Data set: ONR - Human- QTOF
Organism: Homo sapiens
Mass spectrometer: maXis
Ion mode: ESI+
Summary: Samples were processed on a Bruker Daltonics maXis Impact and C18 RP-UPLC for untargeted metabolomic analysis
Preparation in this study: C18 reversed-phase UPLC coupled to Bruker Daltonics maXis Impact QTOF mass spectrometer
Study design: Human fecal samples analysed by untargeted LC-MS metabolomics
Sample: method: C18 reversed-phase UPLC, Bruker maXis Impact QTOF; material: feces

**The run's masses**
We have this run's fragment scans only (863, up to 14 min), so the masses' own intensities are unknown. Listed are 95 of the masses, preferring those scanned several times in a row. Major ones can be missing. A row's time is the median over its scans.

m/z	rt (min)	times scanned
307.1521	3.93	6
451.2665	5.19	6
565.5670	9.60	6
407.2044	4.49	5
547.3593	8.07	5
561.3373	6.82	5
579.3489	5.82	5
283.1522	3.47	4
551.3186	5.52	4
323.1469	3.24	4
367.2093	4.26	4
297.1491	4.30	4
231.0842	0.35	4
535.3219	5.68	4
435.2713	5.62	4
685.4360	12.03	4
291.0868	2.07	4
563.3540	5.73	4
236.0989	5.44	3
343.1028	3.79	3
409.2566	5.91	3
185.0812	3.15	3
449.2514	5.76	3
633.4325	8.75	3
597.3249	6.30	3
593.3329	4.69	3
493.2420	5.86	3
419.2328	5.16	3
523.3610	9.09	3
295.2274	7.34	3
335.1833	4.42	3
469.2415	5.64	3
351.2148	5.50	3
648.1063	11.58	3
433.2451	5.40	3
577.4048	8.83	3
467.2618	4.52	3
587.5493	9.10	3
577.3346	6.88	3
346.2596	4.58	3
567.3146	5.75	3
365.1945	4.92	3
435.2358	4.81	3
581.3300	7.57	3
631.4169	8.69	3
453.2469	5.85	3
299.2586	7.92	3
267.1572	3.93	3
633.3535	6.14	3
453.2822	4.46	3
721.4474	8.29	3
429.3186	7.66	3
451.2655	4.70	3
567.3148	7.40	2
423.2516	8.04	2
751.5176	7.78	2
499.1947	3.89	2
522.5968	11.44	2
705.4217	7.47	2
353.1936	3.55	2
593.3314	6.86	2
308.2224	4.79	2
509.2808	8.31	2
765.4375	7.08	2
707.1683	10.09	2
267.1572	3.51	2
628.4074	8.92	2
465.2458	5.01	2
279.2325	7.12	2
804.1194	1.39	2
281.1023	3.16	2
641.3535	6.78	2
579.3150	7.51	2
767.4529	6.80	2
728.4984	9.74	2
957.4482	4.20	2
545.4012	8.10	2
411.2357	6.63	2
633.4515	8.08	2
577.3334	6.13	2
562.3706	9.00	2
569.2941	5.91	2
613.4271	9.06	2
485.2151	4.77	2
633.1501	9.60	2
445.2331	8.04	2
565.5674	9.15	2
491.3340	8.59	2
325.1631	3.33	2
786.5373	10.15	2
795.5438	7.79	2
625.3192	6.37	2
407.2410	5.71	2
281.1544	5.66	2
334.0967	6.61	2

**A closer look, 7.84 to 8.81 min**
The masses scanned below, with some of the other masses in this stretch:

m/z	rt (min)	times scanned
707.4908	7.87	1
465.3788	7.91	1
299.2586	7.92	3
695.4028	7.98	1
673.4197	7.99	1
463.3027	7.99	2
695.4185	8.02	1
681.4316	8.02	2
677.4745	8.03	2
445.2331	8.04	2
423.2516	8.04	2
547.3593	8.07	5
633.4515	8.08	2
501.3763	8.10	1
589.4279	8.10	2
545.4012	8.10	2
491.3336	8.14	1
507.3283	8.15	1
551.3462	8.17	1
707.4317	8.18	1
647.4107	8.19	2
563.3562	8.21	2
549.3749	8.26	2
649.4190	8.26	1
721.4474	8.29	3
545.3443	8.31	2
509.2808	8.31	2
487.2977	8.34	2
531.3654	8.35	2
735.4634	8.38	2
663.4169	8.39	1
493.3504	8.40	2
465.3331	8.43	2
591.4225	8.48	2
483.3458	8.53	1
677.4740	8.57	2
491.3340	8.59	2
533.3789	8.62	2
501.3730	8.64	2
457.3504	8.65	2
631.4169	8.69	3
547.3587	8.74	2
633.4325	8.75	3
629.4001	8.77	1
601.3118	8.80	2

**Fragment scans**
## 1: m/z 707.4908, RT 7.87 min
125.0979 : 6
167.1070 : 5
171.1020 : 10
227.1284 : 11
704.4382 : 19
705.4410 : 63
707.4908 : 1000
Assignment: Low-mass fragments fit 171.1020 C9H15O3+, 167.1070 C10H15O2+. Formula: undetermined. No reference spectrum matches.

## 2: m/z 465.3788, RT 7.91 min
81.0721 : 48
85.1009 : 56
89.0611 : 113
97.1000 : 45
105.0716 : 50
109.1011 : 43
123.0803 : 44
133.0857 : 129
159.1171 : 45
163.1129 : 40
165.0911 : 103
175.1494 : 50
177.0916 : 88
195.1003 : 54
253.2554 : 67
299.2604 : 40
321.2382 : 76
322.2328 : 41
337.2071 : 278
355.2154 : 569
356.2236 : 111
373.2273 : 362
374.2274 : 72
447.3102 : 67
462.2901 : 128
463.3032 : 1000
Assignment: Low-mass fragments fit 133.0857 C6H13O3+, 85.1009 C6H13+. Formula: undetermined. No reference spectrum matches.

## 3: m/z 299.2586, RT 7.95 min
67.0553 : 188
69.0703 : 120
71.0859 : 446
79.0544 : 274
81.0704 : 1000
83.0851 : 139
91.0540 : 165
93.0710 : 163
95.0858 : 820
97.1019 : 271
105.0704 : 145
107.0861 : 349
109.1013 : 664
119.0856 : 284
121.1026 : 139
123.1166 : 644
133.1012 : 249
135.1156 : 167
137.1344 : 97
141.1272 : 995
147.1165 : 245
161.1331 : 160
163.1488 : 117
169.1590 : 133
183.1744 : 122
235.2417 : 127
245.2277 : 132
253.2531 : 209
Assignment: Tentatively 10-Oxooctadecanoic acid, CCCCCCCCC(=O)CCCCCCCCC(=O)O (C18H34O3, [M+H]+). Confidence 0.65. Class: Fatty Acyls.
Possible structures for C18H34O3 [M+H]+ (probability): 10-Oxooctadecanoic acid, CCCCCCCCC(=O)CCCCCCCCC(=O)O, p=65%; something else, p=35%
Peak assignments: 67.0553 = C5H7+; 69.0703 = C5H9+; 71.0859 = C5H11+; 79.0544 = C6H7+; 81.0704 = C6H9+; 83.0851 = C6H11+; 91.0540 = C7H7+; 93.0710 = C7H9+; 95.0858 = C7H11+; 97.1019 = C7H13+; 105.0704 = C8H9+; 107.0861 = C8H11+; 109.1013 = C8H13+; 119.0856 = C9H11+; 123.1166 = C9H15+; 133.1012 = C10H13+; 141.1272 = C9H17O+; 147.1165 = C11H15+; 161.1331 = C12H17+; 163.1488 = C12H19+; 169.1590 = C11H21O+; 183.1744 = C12H23O+; 235.2417 = C17H31+ loss of CH2O2 + H2O; 245.2277 = C18H29+ loss of 3 H2O; 253.2531 = C17H33O+ loss of CH2O2

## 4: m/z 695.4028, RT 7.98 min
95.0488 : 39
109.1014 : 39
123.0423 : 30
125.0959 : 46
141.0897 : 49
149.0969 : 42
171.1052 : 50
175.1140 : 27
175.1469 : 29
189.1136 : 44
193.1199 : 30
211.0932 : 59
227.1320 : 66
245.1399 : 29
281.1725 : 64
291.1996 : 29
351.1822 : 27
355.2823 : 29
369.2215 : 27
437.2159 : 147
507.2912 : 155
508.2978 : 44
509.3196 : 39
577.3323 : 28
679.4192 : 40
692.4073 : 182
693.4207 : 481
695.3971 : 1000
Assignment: Low-mass fragments fit 149.0969 C10H13O+, 125.0959 C8H13O+, 109.1014 C8H13+. Formula: undetermined. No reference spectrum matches.

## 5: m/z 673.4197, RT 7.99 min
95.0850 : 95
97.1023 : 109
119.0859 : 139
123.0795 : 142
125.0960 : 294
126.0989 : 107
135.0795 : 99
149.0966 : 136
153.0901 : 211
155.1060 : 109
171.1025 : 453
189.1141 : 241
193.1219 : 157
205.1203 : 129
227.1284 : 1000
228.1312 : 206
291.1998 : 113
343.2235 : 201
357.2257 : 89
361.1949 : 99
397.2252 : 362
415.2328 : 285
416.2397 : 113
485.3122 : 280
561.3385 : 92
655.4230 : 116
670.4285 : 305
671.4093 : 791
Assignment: Low-mass fragments fit 149.0966 C10H13O+, 125.0960 C8H13O+, 119.0859 C9H11+. Formula: undetermined. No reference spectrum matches.

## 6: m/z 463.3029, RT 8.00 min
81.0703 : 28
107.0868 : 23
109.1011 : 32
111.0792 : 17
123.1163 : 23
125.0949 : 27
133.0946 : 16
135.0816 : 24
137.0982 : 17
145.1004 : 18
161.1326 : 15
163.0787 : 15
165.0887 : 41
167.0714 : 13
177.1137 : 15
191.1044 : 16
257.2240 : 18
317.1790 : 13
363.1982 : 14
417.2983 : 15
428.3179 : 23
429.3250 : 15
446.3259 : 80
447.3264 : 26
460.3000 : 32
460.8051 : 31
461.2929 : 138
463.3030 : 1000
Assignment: Losses from the precursor: CH2O2 to 417.2983. Low-mass fragments fit 161.1326 C12H17+, 109.1011 C8H13+, 81.0703 C6H9+. Formula: undetermined. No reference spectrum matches.

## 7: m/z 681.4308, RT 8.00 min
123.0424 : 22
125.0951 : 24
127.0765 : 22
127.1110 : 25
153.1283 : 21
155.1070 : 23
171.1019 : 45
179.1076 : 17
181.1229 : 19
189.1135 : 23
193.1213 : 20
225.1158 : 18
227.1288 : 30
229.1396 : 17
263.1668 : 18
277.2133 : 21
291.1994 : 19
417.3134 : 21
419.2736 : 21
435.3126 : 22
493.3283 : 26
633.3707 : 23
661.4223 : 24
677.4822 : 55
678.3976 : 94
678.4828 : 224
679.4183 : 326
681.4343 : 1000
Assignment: Low-mass fragments fit 171.1019 C9H15O3+, 155.1070 C9H15O2+. Formula: undetermined. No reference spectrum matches.

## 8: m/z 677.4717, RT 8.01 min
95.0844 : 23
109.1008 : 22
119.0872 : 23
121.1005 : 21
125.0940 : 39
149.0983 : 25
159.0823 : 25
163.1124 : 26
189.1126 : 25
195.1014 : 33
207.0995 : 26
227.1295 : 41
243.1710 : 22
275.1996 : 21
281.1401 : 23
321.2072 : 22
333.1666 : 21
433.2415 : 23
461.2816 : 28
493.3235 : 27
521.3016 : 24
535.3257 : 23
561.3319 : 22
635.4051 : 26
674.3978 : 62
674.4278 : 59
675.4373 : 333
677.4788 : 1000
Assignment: Low-mass fragments fit 163.1124 C11H15O+. Formula: undetermined. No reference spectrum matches.

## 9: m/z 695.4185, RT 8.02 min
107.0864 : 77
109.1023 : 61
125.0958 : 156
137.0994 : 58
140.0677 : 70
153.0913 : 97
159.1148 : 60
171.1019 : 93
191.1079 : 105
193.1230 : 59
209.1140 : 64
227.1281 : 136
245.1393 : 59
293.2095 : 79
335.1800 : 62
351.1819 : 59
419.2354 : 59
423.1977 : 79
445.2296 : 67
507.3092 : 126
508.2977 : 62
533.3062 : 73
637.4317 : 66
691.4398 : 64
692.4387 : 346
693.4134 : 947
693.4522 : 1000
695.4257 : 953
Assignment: Low-mass fragments fit 171.1019 C9H15O3+, 153.0913 C9H13O2+. Formula: undetermined. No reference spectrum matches.

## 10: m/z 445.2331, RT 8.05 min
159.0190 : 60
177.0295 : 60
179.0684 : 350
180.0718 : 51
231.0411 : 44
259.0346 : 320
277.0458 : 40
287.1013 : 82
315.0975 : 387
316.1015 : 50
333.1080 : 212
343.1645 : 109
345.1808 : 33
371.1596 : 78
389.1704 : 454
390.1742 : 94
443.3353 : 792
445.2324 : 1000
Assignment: Ion formula probably C20H39NaO7P+. Confidence 0.90.
Peak assignments: 159.0190 = C4H9NaO3P+; 177.0295 = C4H11NaO4P+; 179.0684 = C8H12NaO3+; 259.0346 = C8H13NaO6P+; 277.0458 = C8H15NaO7P+; 315.0975 = C12H21NaO6P+; 333.1080 = C12H23NaO7P+; 343.1645 = C15H29NaO5P+; 345.1808 = C15H31NaO5P+; 371.1596 = C16H29NaO6P+ loss of C4H10O; 389.1704 = C16H31NaO7P+ loss of C4H8; 445.2324 = C20H39NaO7P+ precursor

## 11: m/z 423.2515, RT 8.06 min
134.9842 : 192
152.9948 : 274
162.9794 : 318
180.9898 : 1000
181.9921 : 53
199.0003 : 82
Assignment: Tentatively dibutyl 2-dibutoxyphosphorylbutanedioate, CCCCOC(=O)CC(C(=O)OCCCC)P(=O)(OCCCC)OCCCC (C20H39O7P, [M+H]+). Confidence 0.64.
Possible structures for C20H39O7P [M+H]+ (probability): dibutyl 2-dibutoxyphosphorylbutanedioate, CCCCOC(=O)CC(C(=O)OCCCC)P(=O)(OCCCC)OCCCC, p=64%; something else, p=36%
Peak assignments: 134.9842 = C3H4O4P+; 152.9948 = C3H6O5P+; 162.9794 = C4H4O5P+; 180.9898 = C4H6O6P+; 199.0003 = C4H8O7P+

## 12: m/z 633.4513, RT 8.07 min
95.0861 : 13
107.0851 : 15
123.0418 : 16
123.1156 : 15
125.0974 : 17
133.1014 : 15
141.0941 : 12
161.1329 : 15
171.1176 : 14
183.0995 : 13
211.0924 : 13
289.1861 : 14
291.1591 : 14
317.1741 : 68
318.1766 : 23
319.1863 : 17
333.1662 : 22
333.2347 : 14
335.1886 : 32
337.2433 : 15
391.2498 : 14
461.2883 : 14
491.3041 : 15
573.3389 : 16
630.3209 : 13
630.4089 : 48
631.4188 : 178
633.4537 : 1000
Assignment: Low-mass fragments fit 171.1176 C13H15+, 161.1329 C12H17+, 133.1014 C10H13+, 95.0861 C7H11+. Formula: undetermined. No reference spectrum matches.

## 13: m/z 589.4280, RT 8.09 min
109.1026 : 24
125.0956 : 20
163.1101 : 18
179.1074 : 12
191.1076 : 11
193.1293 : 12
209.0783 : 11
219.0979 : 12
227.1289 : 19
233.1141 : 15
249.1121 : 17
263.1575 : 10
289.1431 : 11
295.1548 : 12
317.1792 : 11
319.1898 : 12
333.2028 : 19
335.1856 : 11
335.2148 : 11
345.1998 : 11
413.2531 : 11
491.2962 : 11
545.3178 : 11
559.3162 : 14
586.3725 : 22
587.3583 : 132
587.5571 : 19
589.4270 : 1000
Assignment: Formula: undetermined. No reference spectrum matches.

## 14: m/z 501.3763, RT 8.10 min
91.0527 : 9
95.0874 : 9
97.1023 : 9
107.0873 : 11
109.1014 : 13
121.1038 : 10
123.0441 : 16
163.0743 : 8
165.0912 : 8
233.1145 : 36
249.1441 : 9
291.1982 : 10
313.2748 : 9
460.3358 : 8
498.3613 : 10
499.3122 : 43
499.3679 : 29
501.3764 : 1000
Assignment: Low-mass fragments fit 123.0441 C7H7O2+, 109.1014 C8H13+. Formula: undetermined. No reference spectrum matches.

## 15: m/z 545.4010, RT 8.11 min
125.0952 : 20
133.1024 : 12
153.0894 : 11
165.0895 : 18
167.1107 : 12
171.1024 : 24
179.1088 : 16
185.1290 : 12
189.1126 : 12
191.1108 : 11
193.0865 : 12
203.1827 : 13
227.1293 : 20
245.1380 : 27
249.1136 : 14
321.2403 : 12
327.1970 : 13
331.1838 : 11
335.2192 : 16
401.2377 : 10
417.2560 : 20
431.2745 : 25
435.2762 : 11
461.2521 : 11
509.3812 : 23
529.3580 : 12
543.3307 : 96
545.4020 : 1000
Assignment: Losses from the precursor: 2 H2O to 509.3812. Low-mass fragments fit 171.1024 C9H15O3+. Formula: undetermined. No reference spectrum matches.

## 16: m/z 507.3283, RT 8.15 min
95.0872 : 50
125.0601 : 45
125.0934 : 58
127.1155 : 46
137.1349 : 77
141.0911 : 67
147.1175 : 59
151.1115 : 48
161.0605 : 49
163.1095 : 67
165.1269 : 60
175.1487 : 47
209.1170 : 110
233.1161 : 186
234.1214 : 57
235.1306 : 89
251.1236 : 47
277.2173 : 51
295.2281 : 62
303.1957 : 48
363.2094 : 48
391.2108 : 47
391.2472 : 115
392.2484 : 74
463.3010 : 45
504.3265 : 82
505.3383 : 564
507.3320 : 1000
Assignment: Low-mass fragments fit 147.1175 C11H15+, 141.0911 C8H13O2+, 125.0601 C7H9O2+. Formula: undetermined. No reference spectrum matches.

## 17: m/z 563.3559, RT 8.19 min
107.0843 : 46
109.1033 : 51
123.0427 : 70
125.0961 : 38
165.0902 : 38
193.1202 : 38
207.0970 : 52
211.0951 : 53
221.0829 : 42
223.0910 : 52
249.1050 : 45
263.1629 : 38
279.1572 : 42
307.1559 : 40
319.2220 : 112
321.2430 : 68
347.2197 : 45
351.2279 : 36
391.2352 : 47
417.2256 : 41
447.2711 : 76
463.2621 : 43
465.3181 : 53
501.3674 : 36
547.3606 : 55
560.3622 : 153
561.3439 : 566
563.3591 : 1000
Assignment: Ion formula probably C30H52NaO8+.

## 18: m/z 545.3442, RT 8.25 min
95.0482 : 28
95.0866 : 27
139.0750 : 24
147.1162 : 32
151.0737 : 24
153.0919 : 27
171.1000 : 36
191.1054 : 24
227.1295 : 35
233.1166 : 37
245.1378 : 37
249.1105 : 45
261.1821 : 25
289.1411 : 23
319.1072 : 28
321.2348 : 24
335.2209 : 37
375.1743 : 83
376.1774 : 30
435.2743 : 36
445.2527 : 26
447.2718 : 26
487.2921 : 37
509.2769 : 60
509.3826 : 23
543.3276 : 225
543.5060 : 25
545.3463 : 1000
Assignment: Ion formula probably C30H50NaO7+. A better scan would help confirm this.

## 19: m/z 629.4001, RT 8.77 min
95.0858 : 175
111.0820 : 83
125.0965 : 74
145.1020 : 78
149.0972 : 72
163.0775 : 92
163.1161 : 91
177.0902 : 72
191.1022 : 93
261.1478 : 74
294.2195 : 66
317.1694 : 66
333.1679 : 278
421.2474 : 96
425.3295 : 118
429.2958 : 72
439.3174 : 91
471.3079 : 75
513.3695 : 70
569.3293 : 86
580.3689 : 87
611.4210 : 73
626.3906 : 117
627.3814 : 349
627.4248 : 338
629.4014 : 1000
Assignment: Low-mass fragments fit 125.0965 C8H13O+, 95.0858 C7H11+. Formula: undetermined. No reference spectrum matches.

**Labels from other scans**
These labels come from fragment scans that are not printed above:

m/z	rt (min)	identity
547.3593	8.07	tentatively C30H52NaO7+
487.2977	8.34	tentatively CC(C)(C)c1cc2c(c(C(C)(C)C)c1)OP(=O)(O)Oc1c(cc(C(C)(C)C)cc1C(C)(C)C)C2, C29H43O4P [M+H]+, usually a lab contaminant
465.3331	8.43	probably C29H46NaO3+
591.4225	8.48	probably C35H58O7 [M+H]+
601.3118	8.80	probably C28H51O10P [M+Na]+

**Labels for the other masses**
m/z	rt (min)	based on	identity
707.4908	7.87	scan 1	unknown
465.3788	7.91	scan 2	unknown
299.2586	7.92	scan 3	tentatively 10-Oxooctadecanoic acid, C18H34O3 [M+H]+
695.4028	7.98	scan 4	unknown
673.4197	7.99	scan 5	unknown
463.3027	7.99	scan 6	unknown
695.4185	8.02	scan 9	unknown
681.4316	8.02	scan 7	unknown
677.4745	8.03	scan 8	unknown
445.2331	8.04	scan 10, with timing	probably [M+Na]+ of the molecule that gives 423.2516 (tentatively dibutyl 2-dibutoxyphosphorylbutanedioate), usually a lab contaminant
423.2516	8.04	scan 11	tentatively dibutyl 2-dibutoxyphosphorylbutanedioate, C20H39O7P [M+H]+, usually a lab contaminant
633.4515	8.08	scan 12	unknown
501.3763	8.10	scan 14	unknown
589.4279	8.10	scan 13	unknown
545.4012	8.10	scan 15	unknown
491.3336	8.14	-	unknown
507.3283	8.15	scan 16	unknown
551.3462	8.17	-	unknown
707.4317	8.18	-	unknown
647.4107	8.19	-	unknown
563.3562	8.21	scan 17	tentatively C30H52NaO8+
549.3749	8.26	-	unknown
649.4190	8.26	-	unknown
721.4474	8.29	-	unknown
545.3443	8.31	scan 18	tentatively C30H50NaO7+
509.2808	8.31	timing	probably [M+Na]+ of the molecule that gives 487.2977 (C29H43O4P), usually a lab contaminant
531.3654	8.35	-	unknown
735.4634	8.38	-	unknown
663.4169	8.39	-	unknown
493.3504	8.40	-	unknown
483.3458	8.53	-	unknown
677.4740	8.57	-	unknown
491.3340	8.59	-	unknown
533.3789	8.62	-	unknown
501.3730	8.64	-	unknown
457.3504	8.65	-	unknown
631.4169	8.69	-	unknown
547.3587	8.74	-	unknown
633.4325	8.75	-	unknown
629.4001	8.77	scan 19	unknown

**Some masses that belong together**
- At 8.04 min, 2 masses probably come from one molecule, tentatively dibutyl 2-dibutoxyphosphorylbutanedioate (C20H39O7P), usually a lab contaminant: 423.2516 [M+H]+ and 445.2331 [M+Na]+.
- At 8.34 min, 2 masses probably come from one molecule, tentatively CC(C)(C)c1cc2c(c(C(C)(C)C)c1)OP(=O)(O)Oc1c(cc(C(C)(C)C)cc1C(C)(C)C)C2 (C29H43O4P), usually a lab contaminant: 487.2977 [M+H]+ and 509.2808 [M+Na]+.